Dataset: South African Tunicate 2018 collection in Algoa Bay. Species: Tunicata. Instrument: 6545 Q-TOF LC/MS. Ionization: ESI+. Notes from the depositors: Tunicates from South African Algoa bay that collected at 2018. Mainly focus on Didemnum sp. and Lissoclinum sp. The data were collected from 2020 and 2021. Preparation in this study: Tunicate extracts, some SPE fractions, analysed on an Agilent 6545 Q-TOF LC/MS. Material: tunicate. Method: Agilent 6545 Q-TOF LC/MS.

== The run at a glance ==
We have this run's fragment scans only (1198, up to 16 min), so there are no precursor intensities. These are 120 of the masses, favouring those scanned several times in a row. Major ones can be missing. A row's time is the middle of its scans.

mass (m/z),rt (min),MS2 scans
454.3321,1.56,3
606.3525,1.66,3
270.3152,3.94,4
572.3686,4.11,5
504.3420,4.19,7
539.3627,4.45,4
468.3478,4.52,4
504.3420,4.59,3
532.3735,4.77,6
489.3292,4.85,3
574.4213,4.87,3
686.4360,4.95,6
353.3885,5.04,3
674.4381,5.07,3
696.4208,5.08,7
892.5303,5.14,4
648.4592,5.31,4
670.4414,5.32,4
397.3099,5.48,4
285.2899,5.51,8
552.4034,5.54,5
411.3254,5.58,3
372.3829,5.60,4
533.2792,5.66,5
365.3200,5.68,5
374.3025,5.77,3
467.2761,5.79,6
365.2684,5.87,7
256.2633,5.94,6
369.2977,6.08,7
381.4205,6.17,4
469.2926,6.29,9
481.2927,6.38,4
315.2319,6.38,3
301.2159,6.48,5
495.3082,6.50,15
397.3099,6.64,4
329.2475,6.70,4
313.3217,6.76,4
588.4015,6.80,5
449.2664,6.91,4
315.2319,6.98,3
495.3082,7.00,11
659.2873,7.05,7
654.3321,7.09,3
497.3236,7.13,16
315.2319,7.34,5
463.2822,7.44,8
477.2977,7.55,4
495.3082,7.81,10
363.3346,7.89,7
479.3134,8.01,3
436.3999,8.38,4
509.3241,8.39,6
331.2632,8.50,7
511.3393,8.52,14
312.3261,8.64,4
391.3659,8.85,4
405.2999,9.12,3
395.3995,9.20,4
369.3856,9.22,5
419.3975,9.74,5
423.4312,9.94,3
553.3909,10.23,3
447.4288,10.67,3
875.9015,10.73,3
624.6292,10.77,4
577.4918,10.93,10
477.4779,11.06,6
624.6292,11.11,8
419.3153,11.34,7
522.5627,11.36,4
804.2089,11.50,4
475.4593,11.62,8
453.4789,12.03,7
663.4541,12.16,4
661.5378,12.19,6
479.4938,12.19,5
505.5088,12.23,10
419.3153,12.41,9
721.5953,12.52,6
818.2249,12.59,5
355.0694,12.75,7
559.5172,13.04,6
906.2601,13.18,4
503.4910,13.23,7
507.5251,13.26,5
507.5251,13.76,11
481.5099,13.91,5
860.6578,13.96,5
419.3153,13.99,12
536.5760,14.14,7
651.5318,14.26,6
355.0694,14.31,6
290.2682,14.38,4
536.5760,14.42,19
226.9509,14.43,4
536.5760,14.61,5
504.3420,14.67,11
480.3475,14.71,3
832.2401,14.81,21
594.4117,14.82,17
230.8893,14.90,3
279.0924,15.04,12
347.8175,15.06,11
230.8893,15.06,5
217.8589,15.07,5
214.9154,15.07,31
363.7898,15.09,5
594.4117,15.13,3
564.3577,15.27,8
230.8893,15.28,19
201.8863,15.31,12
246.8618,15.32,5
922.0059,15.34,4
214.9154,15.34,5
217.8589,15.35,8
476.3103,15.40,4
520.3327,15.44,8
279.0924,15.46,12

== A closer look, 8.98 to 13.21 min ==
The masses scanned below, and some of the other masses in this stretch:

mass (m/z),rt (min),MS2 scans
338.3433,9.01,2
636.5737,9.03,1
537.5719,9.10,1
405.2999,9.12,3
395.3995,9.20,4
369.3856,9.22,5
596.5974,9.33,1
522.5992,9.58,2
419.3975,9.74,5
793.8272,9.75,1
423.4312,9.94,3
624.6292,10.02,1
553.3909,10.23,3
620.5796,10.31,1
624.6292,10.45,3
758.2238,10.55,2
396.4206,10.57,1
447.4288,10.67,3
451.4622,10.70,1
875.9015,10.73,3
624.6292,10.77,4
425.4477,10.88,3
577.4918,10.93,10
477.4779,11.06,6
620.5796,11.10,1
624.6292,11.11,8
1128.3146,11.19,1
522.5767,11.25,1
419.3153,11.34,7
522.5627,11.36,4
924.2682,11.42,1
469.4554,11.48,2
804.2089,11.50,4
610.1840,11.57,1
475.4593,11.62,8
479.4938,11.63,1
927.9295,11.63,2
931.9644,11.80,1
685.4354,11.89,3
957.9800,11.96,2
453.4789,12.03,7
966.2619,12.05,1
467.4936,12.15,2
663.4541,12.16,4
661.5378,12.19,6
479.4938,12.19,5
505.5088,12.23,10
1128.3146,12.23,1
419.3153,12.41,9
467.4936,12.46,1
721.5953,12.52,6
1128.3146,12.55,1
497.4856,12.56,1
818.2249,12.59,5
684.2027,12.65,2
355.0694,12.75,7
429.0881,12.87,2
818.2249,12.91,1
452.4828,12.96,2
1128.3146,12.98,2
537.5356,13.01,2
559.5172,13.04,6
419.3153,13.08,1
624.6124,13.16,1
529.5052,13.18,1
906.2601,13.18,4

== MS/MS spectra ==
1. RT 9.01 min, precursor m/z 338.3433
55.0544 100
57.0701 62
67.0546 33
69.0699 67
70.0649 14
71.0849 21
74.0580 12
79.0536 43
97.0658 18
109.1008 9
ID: The ion is C22H44NO+. This scan alone may not settle the call. (p = 0.94).
Annotated peaks: 55.0544 C4H7+ | 57.0701 C4H9+ | 67.0546 C5H7+ | 69.0699 C5H9+ | 70.0649 C4H8N+ | 71.0849 C5H11+ | 79.0536 C6H7+ | 109.1008 C8H13+

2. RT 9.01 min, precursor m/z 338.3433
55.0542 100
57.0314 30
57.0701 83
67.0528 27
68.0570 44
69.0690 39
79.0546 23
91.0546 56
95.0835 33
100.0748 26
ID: The ion is C22H44NO+. This scan alone may not settle the call. (p = 0.95).
Annotated peaks: 55.0542 C4H7+ | 57.0701 C4H9+ | 69.0690 C5H9+ | 79.0546 C6H7+ | 91.0546 C7H7+ | 100.0748 C5H10NO+

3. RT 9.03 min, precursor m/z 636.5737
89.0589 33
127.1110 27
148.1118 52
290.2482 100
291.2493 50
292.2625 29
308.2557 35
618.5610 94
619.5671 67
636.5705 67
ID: Candidate ion formulas, none certain: C40H78NO2S+ 0.08. Mass differences fit H2O to 618.5610. Low-mass fragments fit 148.1118 C10H14N+, 89.0589 C4H9O2+. Possible markers: 89.0589 (polyethylene glycol unit).

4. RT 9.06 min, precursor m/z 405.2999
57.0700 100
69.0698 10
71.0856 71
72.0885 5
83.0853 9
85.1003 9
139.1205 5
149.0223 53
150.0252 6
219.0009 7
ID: Likely formula C25H40O4 ([M+H]+, ion C25H41O4+). (p = 0.94). Class: Benzene and substituted derivatives.
Annotated peaks: 57.0700 C4H9+ | 69.0698 C5H9+ | 71.0856 C5H11+ | 83.0853 C6H11+ | 85.1003 C6H13+ | 149.0223 C8H5O3+
Candidates for C25H40O4 [M+H]+, with the chance of each: 1-O-heptyl 2-O-(8-methylnonyl) benzene-1,2-dicarboxylate, CCCCCCCOC(=O)c1ccccc1C(=O)OCCCCCCCC(C)C, p=0.20 | CC(C)CCCCCCCOC(=O)c1ccccc1C(=O)OCCCCC(C)C (in silico), p=0.10 | CC(C)CCCCCCOC(=O)c1ccccc1C(=O)OCCCCCC(C)C, p=0.05 | CCCCCCCCCCOC(=O)c1ccccc1C(=O)OC(C(C)C)C(C)C, p=0.04 | none of these, p=0.61

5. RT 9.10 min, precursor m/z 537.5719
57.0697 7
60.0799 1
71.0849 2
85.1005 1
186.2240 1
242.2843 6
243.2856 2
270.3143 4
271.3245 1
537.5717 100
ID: Ion formula probably C35H73N2O+. (p = 0.82).
Annotated peaks: 57.0697 C4H9+ | 60.0799 C3H10N+ | 71.0849 C5H11+ | 85.1005 C6H13+ | 242.2843 C16H36N+ | 270.3143 C18H40N+ | 537.5717 C35H73N2O+ (precursor)

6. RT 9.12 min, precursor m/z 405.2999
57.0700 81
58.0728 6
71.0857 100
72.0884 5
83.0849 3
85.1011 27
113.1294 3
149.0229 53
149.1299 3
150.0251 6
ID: Likely formula C25H40O4 ([M+H]+, ion C25H41O4+). (p = 0.95). Class: Benzene and substituted derivatives.
Annotated peaks: 57.0700 C4H9+ | 71.0857 C5H11+ | 85.1011 C6H13+ | 149.0229 C8H5O3+
Candidates for C25H40O4 [M+H]+, with the chance of each: 1-O-heptyl 2-O-(8-methylnonyl) benzene-1,2-dicarboxylate, CCCCCCCOC(=O)c1ccccc1C(=O)OCCCCCCCC(C)C, p=0.20 | CC(C)CCCCCCCOC(=O)c1ccccc1C(=O)OCCCCC(C)C (in silico), p=0.10 | CC(C)CCCCCCOC(=O)c1ccccc1C(=O)OCCCCCC(C)C, p=0.05 | CCCCCCCCCCOC(=O)c1ccccc1C(=O)OC(C(C)C)C(C)C, p=0.04 | none of these, p=0.61

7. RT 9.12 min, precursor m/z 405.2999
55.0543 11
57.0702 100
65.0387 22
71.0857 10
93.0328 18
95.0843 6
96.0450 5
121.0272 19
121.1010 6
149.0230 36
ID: Likely formula C25H40O4 ([M+H]+, ion C25H41O4+). (p = 0.95). Class: Benzene and substituted derivatives.
Annotated peaks: 55.0543 C4H7+ | 57.0702 C4H9+ | 65.0387 C5H5+ | 71.0857 C5H11+ | 93.0328 C6H5O+ | 95.0843 C7H11+ | 121.0272 C7H5O2+ | 121.1010 C9H13+ | 149.0230 C8H5O3+
Candidates for C25H40O4 [M+H]+, with the chance of each: CC(C)CCCCCCOC(=O)c1ccccc1C(=O)OCCCCCC(C)C, p=0.15 | 2-O-(7-methyloctyl) 1-O-octyl benzene-1,2-dicarboxylate, CCCCCCCCOC(=O)c1ccccc1C(=O)OCCCCCCC(C)C, p=0.05 | none of these, p=0.80

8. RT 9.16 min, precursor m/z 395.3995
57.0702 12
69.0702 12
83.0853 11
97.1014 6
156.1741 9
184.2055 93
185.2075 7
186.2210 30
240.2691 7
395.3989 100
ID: Ion formula probably C25H51N2O+. (p = 0.68).
Annotated peaks: 57.0702 C4H9+ | 69.0702 C5H9+ | 83.0853 C6H11+ | 97.1014 C7H13+ | 156.1741 C10H22N+ | 184.2055 C12H26N+ | 186.2210 C12H28N+ | 395.3989 C25H51N2O+ (precursor)

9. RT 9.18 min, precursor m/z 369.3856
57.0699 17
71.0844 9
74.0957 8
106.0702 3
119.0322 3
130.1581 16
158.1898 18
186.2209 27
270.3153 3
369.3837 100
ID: Ion formula probably C23H49N2O+. (p = 0.70).
Annotated peaks: 57.0699 C4H9+ | 71.0844 C5H11+ | 74.0957 C4H12N+ | 130.1581 C8H20N+ | 158.1898 C10H24N+ | 186.2209 C12H28N+ | 270.3153 C18H40N+ loss of C5H9NO | 369.3837 C23H49N2O+ (precursor)

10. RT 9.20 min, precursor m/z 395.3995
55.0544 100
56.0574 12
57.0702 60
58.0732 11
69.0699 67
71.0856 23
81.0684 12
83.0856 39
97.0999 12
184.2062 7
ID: Ion formula probably C25H51N2O+. (p = 0.70).
Annotated peaks: 55.0544 C4H7+ | 57.0702 C4H9+ | 69.0699 C5H9+ | 71.0856 C5H11+ | 83.0856 C6H11+ | 97.0999 C7H13+

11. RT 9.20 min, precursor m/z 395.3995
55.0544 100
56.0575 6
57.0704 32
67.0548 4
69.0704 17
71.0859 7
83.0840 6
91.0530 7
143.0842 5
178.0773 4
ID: Ion formula probably C25H51N2O+. (p = 0.70).
Annotated peaks: 55.0544 C4H7+ | 57.0704 C4H9+ | 69.0704 C5H9+ | 71.0859 C5H11+ | 91.0530 C7H7+

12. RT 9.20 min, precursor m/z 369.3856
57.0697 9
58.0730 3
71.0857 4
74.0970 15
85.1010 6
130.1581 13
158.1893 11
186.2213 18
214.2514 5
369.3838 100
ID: Ion formula probably C23H49N2O+. (p = 0.70).
Annotated peaks: 57.0697 C4H9+ | 71.0857 C5H11+ | 74.0970 C4H12N+ | 85.1010 C6H13+ | 130.1581 C8H20N+ | 158.1893 C10H24N+ | 186.2213 C12H28N+ | 214.2514 C14H32N+ | 369.3838 C23H49N2O+ (precursor)

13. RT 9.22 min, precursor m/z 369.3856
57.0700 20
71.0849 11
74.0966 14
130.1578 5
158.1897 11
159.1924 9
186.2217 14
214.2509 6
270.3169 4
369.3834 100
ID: Ion formula probably C23H49N2O+. (p = 0.70).
Annotated peaks: 57.0700 C4H9+ | 71.0849 C5H11+ | 74.0966 C4H12N+ | 130.1578 C8H20N+ | 158.1897 C10H24N+ | 186.2217 C12H28N+ | 214.2509 C14H32N+ | 369.3834 C23H49N2O+ (precursor)

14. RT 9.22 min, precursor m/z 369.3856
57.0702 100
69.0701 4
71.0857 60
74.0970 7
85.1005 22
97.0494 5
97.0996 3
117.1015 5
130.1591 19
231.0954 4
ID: Likely formula C23H48N2O ([M+H]+, ion C23H49N2O+). (p = 0.76).
Annotated peaks: 57.0702 C4H9+ | 69.0701 C5H9+ | 71.0857 C5H11+ | 74.0970 C4H12N+ | 85.1005 C6H13+ | 117.1015 C5H13N2O+ | 130.1591 C8H20N+
Candidates for C23H48N2O [M+H]+, with the chance of each: 1-octyl-3-tetradecylurea, CCCCCCCCCCCCCCNC(=O)NCCCCCCCC, p=0.16 | none of these, p=0.84

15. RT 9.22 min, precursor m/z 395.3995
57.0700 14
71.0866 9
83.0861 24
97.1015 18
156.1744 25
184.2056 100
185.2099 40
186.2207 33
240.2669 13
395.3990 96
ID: Ion formula probably C25H51N2O+. (p = 0.68).
Annotated peaks: 57.0700 C4H9+ | 97.1015 C7H13+ | 156.1744 C10H22N+ | 184.2056 C12H26N+ | 186.2207 C12H28N+ | 240.2669 C16H34N+ | 395.3990 C25H51N2O+ (precursor)

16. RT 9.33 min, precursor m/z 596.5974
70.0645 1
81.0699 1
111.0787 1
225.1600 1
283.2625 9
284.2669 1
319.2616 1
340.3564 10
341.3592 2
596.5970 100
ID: Ion formula probably C38H78NO3+. (p = 0.86).
Annotated peaks: 70.0645 C4H8N+ | 81.0699 C6H9+ | 283.2625 C18H35O2+ | 340.3564 C22H46NO+ | 596.5970 C38H78NO3+ (precursor)

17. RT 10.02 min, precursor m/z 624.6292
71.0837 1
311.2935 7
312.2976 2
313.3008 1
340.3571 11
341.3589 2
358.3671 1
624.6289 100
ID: [M+H]+ of C40H81NO3; probably 2-[2-hydroxyethyl(octadecyl)amino]ethyl octadecanoate, CCCCCCCCCCCCCCCCCCN(CCO)CCOC(=O)CCCCCCCCCCCCCCCCC or a near isomer. (p = 0.70). Class: Fatty Acyls.
Annotated peaks: 311.2935 C20H39O2+ | 340.3571 C22H46NO+ | 358.3671 C22H48NO2+ | 624.6289 C40H82NO3+ (precursor)

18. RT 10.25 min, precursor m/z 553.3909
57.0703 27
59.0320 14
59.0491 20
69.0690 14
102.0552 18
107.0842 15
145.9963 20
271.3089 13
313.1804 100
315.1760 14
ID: Ion formula probably C30H58NaO5S+. This scan alone may not settle the call. (p = 0.67).
Annotated peaks: 57.0703 C4H9+ | 59.0491 C3H7O+ | 69.0690 C5H9+ | 107.0842 C8H11+
Candidates for C30H58O5S [M+Na]+, with the chance of each: Didodecyl 3,3'-sulphinylbispropionate, CCCCCCCCCCCCOC(=O)CC[S+]([O-])CCC(=O)OCCCCCCCCCCCC, p=0.24 | none of these, p=0.76

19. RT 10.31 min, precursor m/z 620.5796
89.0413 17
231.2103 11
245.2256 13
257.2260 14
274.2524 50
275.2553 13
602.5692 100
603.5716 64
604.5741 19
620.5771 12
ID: No confident match or formula.

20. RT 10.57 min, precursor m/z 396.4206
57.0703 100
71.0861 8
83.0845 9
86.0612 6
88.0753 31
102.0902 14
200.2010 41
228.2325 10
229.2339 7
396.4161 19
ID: Likely formula C26H53NO ([M+H]+, ion C26H54NO+). (p = 0.84). Class: Fatty Acyls. This scan alone may not settle the call.
Annotated peaks: 57.0703 C4H9+ | 71.0861 C5H11+ | 83.0845 C6H11+ | 88.0753 C4H10NO+ | 102.0902 C5H12NO+ | 200.2010 C12H26NO+ | 396.4161 C26H54NO+ (precursor)
Candidates for C26H53NO [M+H]+, with the chance of each: Hexacosanamide, CCCCCCCCCCCCCCCCCCCCCCCCCC(N)=O, p=0.29 | none of these, p=0.71

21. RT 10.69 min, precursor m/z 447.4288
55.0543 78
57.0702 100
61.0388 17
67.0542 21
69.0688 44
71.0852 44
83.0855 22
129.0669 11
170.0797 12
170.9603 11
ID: Ion formula probably C27H56N2NaO+. This ion alone may not settle the call. (p = 0.88).
Annotated peaks: 55.0543 C4H7+ | 57.0702 C4H9+ | 67.0542 C5H7+ | 69.0688 C5H9+ | 71.0852 C5H11+ | 83.0855 C6H11+

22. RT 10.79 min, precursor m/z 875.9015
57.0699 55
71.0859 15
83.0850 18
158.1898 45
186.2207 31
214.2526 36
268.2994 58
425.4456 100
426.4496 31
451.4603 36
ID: Low-mass fragments fit 158.1898 C10H24N+, 83.0850 C6H11+, 71.0859 C5H11+, 57.0699 C4H9+.

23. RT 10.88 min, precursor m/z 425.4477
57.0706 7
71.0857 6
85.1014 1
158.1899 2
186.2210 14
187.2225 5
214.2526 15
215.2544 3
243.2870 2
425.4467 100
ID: [M+H]+ of C27H56N2O; a weak lead is 1-dodecyl-3-tetradecylurea, CCCCCCCCCCCCCCNC(=O)NCCCCCCCCCCCC or something close to it. This scan alone may not settle the call. (p = 0.55).
Annotated peaks: 71.0857 C5H11+ | 85.1014 C6H13+ | 158.1899 C10H24N+ | 186.2210 C12H28N+ | 214.2526 C14H32N+ | 425.4467 C27H57N2O+ (precursor)

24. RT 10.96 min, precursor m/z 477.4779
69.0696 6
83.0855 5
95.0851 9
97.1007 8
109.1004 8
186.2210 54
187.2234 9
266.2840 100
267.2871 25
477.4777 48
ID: Likely formula C31H60N2O ([M+H]+, ion C31H61N2O+). (p = 0.89).
Annotated peaks: 69.0696 C5H9+ | 83.0855 C6H11+ | 95.0851 C7H11+ | 97.1007 C7H13+ | 109.1004 C8H13+ | 186.2210 C12H28N+ | 266.2840 C18H36N+ | 477.4777 C31H61N2O+ (precursor)
Candidates for C31H60N2O [M+H]+, with the chance of each: CCCCCC=CCC=CCCCCCCCCNC(=O)NCCCCCCCCCCCC (in silico), p=0.19 | none of these, p=0.81

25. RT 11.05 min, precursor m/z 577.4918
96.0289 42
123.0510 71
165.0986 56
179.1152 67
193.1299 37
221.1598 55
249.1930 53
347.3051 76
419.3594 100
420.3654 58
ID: Unknown.

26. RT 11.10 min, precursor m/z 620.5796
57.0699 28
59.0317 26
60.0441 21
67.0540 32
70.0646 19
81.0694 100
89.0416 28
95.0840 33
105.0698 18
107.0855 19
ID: Low-mass fragments fit 107.0855 C8H11+, 105.0698 C8H9+, 81.0694 C6H9+, 70.0646 C4H8N+, 67.0540 C5H7+, 60.0441 C2H6NO+, 57.0699 C4H9+. Possible markers: 70.0646 (proline immonium).

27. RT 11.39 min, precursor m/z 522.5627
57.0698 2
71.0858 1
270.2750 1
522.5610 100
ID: Ion formula probably C35H72NO+. This scan alone may not settle the call. (p = 0.73).
Annotated peaks: 57.0698 C4H9+ | 71.0858 C5H11+ | 522.5610 C35H72NO+ (precursor)

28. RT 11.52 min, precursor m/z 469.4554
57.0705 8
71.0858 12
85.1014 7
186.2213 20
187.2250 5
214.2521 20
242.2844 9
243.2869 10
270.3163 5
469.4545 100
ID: Low-mass fragments fit 85.1014 C6H13+, 71.0858 C5H11+, 57.0705 C4H9+.

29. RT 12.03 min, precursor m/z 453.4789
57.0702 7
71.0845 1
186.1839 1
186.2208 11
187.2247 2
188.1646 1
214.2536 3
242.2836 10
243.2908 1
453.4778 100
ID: [M+H]+ of C29H60N2O; probably 1-dodecyl-3-hexadecylurea, CCCCCCCCCCCCCCCCNC(=O)NCCCCCCCCCCCC or a near isomer. (p = 0.72). Class: Organic carbonic acids and derivatives.
Annotated peaks: 57.0702 C4H9+ | 71.0845 C5H11+ | 186.1839 C11H24NO+ | 186.2208 C12H28N+ | 242.2836 C16H36N+ | 453.4778 C29H61N2O+ (precursor)

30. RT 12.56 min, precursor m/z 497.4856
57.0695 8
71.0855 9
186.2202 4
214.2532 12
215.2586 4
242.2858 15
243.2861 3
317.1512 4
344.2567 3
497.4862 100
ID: Low-mass fragments fit 71.0855 C5H11+, 57.0695 C4H9+.

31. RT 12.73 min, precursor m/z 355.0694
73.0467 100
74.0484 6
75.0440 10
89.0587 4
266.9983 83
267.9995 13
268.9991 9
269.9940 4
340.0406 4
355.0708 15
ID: Reads as siloxane background ion. (p = 0.95)

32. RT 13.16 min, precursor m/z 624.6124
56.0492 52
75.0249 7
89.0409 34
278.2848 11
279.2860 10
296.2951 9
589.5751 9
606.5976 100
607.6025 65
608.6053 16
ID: Mass differences fit H2O to 606.5976. Low-mass fragments fit 56.0492 C3H6N+.

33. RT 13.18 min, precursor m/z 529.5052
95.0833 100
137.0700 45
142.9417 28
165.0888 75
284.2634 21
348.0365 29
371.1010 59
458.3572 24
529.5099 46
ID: The ion is C33H66N2NaO+. This ion alone may not settle the call. Much of the strong signal is not assigned to this ion.

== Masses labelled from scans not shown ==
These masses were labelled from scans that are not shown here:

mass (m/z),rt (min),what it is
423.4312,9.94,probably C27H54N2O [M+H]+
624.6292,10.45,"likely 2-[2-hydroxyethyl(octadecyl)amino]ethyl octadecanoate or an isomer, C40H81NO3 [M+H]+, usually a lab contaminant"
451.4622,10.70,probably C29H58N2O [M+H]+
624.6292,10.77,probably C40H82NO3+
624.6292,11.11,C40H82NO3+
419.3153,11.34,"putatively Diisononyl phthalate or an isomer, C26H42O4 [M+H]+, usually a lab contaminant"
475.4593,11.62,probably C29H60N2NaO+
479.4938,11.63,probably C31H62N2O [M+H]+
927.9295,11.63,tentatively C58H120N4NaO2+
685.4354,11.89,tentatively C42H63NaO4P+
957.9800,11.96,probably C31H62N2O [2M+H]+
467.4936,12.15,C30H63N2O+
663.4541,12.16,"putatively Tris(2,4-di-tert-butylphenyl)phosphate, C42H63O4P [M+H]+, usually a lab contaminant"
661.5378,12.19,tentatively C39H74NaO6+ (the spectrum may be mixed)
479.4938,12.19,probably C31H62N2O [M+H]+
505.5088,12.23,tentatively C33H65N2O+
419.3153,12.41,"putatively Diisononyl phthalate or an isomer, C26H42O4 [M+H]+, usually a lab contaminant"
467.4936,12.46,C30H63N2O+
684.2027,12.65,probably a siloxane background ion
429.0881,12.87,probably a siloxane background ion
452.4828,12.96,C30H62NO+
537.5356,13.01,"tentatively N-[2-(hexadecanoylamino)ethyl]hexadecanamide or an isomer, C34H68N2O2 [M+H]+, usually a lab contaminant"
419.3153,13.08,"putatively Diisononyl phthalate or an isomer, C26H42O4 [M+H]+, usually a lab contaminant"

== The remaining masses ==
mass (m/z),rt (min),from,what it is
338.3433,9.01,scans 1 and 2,probably C22H44NO+
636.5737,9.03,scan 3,not assigned
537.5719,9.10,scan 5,tentatively C35H73N2O+
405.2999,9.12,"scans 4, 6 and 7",probably C25H40O4 [M+H]+
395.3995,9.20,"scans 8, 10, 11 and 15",tentatively C25H51N2O+
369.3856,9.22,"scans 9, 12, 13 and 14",probably C23H48N2O [M+H]+
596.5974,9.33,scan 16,tentatively C38H78NO3+
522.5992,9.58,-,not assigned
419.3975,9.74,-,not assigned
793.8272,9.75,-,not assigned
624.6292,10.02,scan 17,"likely 2-[2-hydroxyethyl(octadecyl)amino]ethyl octadecanoate or an isomer, C40H81NO3 [M+H]+, usually a lab contaminant"
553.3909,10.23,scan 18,tentatively C30H58NaO5S+
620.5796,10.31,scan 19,not assigned
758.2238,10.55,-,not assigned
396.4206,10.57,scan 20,probably C26H53NO [M+H]+
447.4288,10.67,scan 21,tentatively C27H56N2NaO+
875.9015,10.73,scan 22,not assigned
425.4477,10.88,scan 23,"tentatively 1-dodecyl-3-tetradecylurea or an isomer, C27H56N2O [M+H]+, usually a lab contaminant"
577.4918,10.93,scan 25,not assigned
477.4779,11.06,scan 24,probably C31H60N2O [M+H]+
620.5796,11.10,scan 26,not assigned
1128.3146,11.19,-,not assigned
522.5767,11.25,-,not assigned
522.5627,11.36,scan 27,tentatively C35H72NO+
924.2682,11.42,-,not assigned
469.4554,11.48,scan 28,not assigned
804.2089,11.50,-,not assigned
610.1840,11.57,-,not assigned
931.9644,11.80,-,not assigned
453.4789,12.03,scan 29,"likely 1-dodecyl-3-hexadecylurea or an isomer, C29H60N2O [M+H]+, usually a lab contaminant"
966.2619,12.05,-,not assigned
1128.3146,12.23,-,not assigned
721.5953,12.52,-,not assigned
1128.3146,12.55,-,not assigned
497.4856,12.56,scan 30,not assigned
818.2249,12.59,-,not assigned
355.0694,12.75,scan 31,probably a siloxane background ion
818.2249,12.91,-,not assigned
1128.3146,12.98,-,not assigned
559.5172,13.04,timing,"probably [M+Na]+ of the molecule that gives 537.5356 (tentatively N-[2-(hexadecanoylamino)ethyl]hexadecanamide or an isomer), usually a lab contaminant"
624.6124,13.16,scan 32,not assigned
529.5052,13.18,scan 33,probably C33H66N2NaO+ (the spectrum may be mixed)
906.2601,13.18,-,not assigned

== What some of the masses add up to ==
- At 13.01 min, 2 masses probably come from one molecule, tentatively N-[2-(hexadecanoylamino)ethyl]hexadecanamide or an isomer (C34H68N2O2), usually a lab contaminant: 537.5356 [M+H]+ and 559.5172 [M+Na]+.